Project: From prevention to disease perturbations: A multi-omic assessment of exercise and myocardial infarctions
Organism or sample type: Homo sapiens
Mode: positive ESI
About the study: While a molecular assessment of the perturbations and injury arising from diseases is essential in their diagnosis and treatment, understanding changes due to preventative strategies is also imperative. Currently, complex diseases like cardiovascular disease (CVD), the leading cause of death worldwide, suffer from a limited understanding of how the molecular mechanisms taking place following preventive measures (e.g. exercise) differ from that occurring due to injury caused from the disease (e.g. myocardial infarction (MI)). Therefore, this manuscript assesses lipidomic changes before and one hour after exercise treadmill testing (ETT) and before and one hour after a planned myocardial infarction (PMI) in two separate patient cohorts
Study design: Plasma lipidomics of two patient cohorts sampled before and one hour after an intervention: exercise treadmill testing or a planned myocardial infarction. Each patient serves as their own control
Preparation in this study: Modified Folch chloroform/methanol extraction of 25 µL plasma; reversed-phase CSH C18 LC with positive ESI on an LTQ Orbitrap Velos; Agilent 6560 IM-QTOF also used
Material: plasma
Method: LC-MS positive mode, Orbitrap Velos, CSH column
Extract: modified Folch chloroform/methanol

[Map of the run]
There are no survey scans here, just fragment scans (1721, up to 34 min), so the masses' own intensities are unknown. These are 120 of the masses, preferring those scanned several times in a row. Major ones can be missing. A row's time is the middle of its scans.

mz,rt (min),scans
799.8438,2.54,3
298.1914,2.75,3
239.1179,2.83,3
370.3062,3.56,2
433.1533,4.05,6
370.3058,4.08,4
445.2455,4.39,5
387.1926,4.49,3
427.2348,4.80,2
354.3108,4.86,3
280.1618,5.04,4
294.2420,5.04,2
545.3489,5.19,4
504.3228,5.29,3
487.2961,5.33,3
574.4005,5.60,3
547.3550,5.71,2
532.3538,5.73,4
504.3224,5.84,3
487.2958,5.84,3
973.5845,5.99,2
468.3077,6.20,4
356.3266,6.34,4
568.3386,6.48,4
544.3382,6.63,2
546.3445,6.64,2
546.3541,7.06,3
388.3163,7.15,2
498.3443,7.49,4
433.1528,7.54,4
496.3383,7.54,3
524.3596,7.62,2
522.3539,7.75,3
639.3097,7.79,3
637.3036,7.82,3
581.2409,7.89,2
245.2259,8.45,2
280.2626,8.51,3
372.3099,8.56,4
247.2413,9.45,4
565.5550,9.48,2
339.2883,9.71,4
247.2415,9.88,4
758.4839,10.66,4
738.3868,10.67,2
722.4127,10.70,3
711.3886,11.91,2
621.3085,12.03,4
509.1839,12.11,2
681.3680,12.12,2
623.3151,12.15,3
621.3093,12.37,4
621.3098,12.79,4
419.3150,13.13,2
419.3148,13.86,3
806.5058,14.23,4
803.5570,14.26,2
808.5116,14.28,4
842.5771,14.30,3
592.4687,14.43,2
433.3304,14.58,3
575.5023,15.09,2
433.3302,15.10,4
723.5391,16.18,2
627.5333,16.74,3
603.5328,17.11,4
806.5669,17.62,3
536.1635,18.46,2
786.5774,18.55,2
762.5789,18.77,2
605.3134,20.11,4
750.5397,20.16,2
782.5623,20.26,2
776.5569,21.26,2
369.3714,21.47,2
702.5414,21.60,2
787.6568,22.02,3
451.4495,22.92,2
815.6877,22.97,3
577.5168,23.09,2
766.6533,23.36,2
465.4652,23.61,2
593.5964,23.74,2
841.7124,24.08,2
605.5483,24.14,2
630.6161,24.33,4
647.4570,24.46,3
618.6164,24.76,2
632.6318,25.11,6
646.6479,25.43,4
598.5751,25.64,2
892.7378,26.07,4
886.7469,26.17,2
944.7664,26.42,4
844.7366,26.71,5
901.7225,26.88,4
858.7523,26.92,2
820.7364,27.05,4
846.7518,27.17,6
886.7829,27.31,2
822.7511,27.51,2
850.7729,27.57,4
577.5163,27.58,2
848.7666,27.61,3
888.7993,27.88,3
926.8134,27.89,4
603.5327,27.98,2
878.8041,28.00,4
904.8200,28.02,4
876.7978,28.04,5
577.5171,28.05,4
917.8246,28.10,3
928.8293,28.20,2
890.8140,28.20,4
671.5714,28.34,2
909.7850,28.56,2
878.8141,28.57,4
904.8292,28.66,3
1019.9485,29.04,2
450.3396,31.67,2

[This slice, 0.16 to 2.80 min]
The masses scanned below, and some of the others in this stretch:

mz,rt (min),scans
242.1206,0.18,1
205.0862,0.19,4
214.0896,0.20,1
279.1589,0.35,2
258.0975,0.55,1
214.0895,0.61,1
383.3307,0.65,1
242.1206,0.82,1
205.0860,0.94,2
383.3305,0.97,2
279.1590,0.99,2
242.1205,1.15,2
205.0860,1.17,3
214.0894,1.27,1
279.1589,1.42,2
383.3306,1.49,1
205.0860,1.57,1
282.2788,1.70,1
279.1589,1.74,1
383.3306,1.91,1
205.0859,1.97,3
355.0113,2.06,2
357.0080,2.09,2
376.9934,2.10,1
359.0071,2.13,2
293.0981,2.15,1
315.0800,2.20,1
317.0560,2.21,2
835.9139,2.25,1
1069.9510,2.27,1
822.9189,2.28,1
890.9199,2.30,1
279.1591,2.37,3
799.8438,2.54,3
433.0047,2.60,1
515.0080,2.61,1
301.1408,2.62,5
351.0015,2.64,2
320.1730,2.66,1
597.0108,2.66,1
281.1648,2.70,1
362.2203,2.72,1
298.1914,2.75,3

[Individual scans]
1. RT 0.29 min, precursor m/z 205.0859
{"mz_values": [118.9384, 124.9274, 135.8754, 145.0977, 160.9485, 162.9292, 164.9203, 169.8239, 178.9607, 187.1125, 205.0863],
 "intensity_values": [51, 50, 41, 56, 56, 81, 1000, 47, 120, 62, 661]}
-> Tentative composition C12H13O3+. A better scan would help confirm this.

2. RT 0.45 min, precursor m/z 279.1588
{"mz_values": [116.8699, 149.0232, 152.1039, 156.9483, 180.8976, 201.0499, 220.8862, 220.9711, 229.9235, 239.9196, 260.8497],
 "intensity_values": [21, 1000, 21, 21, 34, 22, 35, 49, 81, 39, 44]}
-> Likely formula C16H22O4 ([M+H]+, ion C16H23O4+). Class: Benzene and substituted derivatives. A better scan would help confirm this.
Assigned peaks: 149.0232 = C8H5O3+

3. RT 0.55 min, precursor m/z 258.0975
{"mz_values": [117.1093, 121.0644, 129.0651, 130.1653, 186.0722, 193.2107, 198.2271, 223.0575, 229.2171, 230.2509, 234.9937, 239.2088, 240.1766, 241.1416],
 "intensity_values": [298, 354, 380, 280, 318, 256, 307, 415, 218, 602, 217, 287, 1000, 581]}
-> Formula: undetermined. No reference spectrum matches.

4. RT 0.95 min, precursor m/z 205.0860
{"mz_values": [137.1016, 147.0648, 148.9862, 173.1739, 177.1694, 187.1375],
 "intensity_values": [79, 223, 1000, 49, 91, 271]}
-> Tentative composition C12H13O3+. A better scan would help confirm this. Much of the strong signal is not assigned to this ion.

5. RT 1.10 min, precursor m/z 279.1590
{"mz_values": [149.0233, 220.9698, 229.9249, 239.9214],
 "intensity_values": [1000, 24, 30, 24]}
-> Likely formula C16H22O4 ([M+H]+, ion C16H23O4+). Class: Benzene and substituted derivatives.
Assigned peaks: 149.0233 = C8H5O3+

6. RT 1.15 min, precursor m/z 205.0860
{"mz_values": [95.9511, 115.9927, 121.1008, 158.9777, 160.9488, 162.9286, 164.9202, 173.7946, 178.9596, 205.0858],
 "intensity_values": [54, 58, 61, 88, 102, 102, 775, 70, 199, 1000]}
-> Tentative composition C12H13O3+. A better scan would help confirm this.

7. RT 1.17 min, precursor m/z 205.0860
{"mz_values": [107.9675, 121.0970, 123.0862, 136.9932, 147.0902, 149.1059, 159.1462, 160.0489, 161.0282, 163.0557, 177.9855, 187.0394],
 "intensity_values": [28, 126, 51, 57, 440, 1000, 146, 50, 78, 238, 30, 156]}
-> Tentative composition C12H13O3+. A better scan would help confirm this. Much of the strong signal is not assigned to this ion.

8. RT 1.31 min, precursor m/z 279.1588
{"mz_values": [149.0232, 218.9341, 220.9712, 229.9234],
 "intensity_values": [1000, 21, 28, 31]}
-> Likely formula C16H22O4 ([M+H]+, ion C16H23O4+). Class: Benzene and substituted derivatives.
Assigned peaks: 149.0232 = C8H5O3+

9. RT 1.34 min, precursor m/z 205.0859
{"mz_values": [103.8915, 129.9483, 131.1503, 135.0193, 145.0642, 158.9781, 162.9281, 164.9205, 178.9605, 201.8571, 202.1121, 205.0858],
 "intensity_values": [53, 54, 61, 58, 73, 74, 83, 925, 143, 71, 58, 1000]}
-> Tentative composition C12H13O3+. A better scan would help confirm this.

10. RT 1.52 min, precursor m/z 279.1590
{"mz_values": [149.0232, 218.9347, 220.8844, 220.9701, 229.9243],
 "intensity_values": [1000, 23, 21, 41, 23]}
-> Likely formula C16H22O4 ([M+H]+, ion C16H23O4+). Class: Benzene and substituted derivatives.
Assigned peaks: 149.0232 = C8H5O3+

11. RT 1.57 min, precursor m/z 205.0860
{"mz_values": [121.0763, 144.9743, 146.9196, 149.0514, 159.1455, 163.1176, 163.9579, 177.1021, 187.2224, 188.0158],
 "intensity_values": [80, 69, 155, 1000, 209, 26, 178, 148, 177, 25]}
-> Tentative composition C12H13O3+. A better scan would help confirm this. Much of the strong signal is not assigned to this ion.

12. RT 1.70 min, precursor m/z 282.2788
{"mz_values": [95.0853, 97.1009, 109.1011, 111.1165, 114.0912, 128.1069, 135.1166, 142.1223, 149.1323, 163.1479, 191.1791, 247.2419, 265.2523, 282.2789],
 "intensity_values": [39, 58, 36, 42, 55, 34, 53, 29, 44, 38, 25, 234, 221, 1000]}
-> Tentatively the lipid FA 18:1 amide (C18H35NO, [M+H]+).
Assigned peaks: 95.0853 = C7H11+; 97.1009 = C7H13+; 109.1011 = C8H13+; 111.1165 = C8H15+; 114.0912 = C6H12NO+; 128.1069 = C7H14NO+; 135.1166 = C10H15+; 142.1223 = C8H16NO+; 149.1323 = C11H17+; 247.2419 = C18H31+ (loss of H2O + NH3); 265.2523 = C18H33O+ (loss of NH3); 282.2789 = C18H36NO+ (precursor)

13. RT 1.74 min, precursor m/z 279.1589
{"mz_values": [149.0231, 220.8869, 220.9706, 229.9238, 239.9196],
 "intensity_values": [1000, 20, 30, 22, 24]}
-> Likely formula C16H22O4 ([M+H]+, ion C16H23O4+). Class: Benzene and substituted derivatives.
Assigned peaks: 149.0231 = C8H5O3+

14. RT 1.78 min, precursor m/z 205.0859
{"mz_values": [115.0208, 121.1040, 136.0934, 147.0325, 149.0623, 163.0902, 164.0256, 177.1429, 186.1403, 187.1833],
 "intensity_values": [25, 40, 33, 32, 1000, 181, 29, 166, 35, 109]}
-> Tentative composition C12H13O3+. A better scan would help confirm this. Much of the strong signal is not assigned to this ion.

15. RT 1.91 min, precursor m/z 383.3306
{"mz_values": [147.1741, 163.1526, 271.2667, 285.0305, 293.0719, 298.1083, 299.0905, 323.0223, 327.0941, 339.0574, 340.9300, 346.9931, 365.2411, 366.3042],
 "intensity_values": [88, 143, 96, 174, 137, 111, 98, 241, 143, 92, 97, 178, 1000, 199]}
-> Neutral losses: NH3 to 366.3042. Formula: undetermined. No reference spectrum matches.

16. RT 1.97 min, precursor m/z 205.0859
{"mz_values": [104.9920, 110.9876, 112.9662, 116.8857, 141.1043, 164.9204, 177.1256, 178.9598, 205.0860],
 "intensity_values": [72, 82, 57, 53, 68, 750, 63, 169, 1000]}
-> Tentative composition C12H13O3+. A better scan would help confirm this.

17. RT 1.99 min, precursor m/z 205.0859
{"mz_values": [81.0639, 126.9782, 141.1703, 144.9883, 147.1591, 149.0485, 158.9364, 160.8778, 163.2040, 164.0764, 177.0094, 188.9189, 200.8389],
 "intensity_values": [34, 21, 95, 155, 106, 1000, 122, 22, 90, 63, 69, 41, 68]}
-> Tentative composition C12H13O3+. A better scan would help confirm this. Much of the strong signal is not assigned to this ion.

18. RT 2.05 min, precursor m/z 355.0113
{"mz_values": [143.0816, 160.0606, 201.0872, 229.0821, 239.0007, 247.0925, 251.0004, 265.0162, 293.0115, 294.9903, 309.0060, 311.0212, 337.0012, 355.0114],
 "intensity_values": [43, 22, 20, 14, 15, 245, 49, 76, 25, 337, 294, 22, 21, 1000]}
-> Neutral losses: CH2O2 to 309.0060, C2H4O2 to 294.9903. Small ions: 143.0816 C6H11N2O2+. Formula: undetermined. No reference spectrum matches.

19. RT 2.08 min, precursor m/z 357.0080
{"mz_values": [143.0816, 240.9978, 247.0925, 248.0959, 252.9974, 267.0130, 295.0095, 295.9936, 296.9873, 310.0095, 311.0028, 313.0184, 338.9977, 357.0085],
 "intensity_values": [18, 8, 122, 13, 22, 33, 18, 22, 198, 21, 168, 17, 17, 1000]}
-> Neutral losses: CH2O2 to 311.0028, C2H4O2 to 296.9873. Small ions: 143.0816 C6H11N2O2+. Formula: undetermined. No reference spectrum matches.

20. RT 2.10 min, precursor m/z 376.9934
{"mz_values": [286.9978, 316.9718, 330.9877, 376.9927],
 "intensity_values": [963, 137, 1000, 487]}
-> Neutral losses: CH2O2 to 330.9877, C2H4O2 to 316.9718. Tentative formulas, best first: C13H11Cl2N2O7+, score 0.47; C14H10NaO9S+, score 0.08. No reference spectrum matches.

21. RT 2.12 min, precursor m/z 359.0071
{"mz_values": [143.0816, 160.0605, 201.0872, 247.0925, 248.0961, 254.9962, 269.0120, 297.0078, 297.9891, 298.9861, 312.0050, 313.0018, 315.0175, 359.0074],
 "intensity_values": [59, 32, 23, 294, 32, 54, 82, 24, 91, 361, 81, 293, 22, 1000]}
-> Neutral losses: CH2O2 to 313.0018, C2H4O2 to 298.9861. Small ions: 143.0816 C6H11N2O2+. Formula: undetermined. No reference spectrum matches.

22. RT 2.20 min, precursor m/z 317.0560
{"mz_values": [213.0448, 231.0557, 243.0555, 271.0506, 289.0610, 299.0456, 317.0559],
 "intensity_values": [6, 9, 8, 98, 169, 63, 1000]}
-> Neutral losses: H2O to 299.0456, CO to 289.0610, CH2O2 to 271.0506. Tentative formulas, best first: C13H14N2NaO4S+, score 0.28; C15H10FN2O5+, score 0.09. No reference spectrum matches.

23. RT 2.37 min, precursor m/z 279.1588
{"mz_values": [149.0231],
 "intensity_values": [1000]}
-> Likely formula C16H22O4 ([M+H]+, ion C16H23O4+). Class: Benzene and substituted derivatives.
Candidates for C16H22O4 [M+H]+, with the chance of each: Dibutyl phthalate, CCCCOC(=O)c1ccccc1C(=O)OCCCC: 0.27; Diisobutyl phthalate, CC(C)COC(=O)c1ccccc1C(=O)OCC(C)C: 0.05; Octyl hydrogen phthalate, CCCCCCCCOC(=O)c1ccccc1C(=O)O: 0.05; other: 0.63
Assigned peaks: 149.0231 = C8H5O3+

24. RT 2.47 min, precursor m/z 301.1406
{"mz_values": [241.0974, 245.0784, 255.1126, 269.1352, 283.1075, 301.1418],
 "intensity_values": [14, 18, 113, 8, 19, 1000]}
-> Composition C16H22NaO4+; not identified further. Another ion of the same compound would help confirm this.

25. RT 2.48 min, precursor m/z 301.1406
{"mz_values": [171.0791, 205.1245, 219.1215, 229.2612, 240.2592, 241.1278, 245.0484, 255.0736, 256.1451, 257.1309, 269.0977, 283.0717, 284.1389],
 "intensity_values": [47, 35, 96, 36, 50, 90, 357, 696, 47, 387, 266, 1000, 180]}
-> Composition C16H22NaO4+; not identified further. Another ion of the same compound would help confirm this.

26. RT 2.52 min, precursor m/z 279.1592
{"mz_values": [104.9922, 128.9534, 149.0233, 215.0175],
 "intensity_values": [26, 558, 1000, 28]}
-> Likely formula C16H22O4 ([M+H]+, ion C16H23O4+). Class: Benzene and substituted derivatives. A better scan would help confirm this.
Candidates for C16H22O4 [M+H]+, with the chance of each: Dibutyl phthalate, CCCCOC(=O)c1ccccc1C(=O)OCCCC: 0.22; Diisobutyl phthalate, CC(C)COC(=O)c1ccccc1C(=O)OCC(C)C: 0.04; Octyl hydrogen phthalate, CCCCCCCCOC(=O)c1ccccc1C(=O)O: 0.04; other: 0.70
Assigned peaks: 149.0233 = C8H5O3+

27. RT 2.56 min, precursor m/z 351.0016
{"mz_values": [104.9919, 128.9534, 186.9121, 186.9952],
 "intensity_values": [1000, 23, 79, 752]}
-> Probably not a sample metabolite as such: salt cluster ion, C8H12O8Na5+.

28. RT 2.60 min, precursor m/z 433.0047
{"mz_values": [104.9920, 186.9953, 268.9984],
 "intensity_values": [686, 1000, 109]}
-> Probably not a sample metabolite as such: salt cluster ion, C10H15O10Na6+.

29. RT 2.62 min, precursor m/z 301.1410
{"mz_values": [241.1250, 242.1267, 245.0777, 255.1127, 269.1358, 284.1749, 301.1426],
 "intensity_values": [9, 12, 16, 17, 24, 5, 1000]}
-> Tentative composition C16H22NaO4+. Another ion of the same compound would help confirm this.

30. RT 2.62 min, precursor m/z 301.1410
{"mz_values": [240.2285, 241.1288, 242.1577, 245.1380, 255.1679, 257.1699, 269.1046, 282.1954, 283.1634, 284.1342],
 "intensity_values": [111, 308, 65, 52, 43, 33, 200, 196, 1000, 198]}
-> Tentative composition C16H22NaO4+. Another ion of the same compound would help confirm this. Much of the strong signal is not assigned to this ion.

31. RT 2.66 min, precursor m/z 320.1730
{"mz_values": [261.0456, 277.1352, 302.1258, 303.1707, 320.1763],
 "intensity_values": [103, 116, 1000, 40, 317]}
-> Composition C18H23N3NaO+; not identified further. Another ion of the same compound would help confirm this. Much of the strong signal is not assigned to this ion.

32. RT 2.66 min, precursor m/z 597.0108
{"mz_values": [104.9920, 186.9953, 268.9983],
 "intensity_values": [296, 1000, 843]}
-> Probably not a sample metabolite as such: salt cluster ion, C14H21O14Na8+.

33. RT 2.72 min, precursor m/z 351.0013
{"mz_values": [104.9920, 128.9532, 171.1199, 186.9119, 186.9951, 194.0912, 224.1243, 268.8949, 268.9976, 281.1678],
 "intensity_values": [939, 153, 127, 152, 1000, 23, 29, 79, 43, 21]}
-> Probably not a sample metabolite as such: salt cluster ion, C8H12O8Na5+.

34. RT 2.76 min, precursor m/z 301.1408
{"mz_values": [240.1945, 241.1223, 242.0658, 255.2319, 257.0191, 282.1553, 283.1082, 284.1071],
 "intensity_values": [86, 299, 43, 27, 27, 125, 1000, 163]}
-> Tentative composition C16H22NaO4+. Another ion of the same compound would help confirm this. Much of the strong signal is not assigned to this ion.

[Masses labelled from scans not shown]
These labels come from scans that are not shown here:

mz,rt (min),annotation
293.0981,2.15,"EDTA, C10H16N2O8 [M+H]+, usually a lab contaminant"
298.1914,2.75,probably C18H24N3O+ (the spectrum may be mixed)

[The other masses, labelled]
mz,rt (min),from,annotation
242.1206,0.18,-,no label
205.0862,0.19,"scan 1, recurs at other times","tentatively C12H13O3+ (perhaps background, or a peak's tail)"
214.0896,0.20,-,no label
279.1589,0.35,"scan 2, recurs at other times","probably C16H22O4 [M+H]+ (perhaps background, or a peak's tail)"
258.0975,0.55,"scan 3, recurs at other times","no label (perhaps background, or a peak's tail)"
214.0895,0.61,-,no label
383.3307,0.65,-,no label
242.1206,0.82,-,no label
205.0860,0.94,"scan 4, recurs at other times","tentatively C12H13O3+ (the spectrum may be mixed) (perhaps background, or a peak's tail)"
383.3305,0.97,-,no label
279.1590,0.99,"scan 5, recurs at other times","probably C16H22O4 [M+H]+ (perhaps background, or a peak's tail)"
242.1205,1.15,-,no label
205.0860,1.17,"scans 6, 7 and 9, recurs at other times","tentatively C12H13O3+ (perhaps background, or a peak's tail)"
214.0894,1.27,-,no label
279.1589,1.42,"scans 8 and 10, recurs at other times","probably C16H22O4 [M+H]+ (perhaps background, or a peak's tail)"
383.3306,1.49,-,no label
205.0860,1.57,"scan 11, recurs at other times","tentatively C12H13O3+ (the spectrum may be mixed) (perhaps background, or a peak's tail)"
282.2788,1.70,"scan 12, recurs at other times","tentatively FA 18:1 amide, C18H35NO [M+H]+, usually a lab contaminant (perhaps background, or a peak's tail)"
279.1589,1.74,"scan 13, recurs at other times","probably C16H22O4 [M+H]+ (perhaps background, or a peak's tail)"
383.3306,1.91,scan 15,no label
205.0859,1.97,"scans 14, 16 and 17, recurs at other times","tentatively C12H13O3+ (the spectrum may be mixed) (perhaps background, or a peak's tail)"
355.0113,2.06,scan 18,no label
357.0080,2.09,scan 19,no label
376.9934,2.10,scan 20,no label
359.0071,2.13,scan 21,no label
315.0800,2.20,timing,"probably [M+Na]+ of the molecule that gives 293.0981 (EDTA), usually a lab contaminant"
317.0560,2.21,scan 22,no label
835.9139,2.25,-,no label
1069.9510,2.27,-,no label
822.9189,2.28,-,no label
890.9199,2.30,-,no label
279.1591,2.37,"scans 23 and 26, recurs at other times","probably C16H22O4 [M+H]+ (perhaps background, or a peak's tail)"
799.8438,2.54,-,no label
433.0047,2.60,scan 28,probably a salt cluster ion
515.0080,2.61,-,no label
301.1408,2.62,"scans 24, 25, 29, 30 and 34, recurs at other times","probably C16H22NaO4+ (perhaps background, or a peak's tail)"
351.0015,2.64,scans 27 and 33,probably a salt cluster ion
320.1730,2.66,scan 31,probably C18H23N3NaO+ (the spectrum may be mixed)
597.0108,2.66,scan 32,probably a salt cluster ion
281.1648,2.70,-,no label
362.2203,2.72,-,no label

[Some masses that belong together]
- At 2.15 min, 2 masses probably come from one molecule, EDTA (C10H16N2O8), usually a lab contaminant: 293.0981 [M+H]+ and 315.0800 [M+Na]+.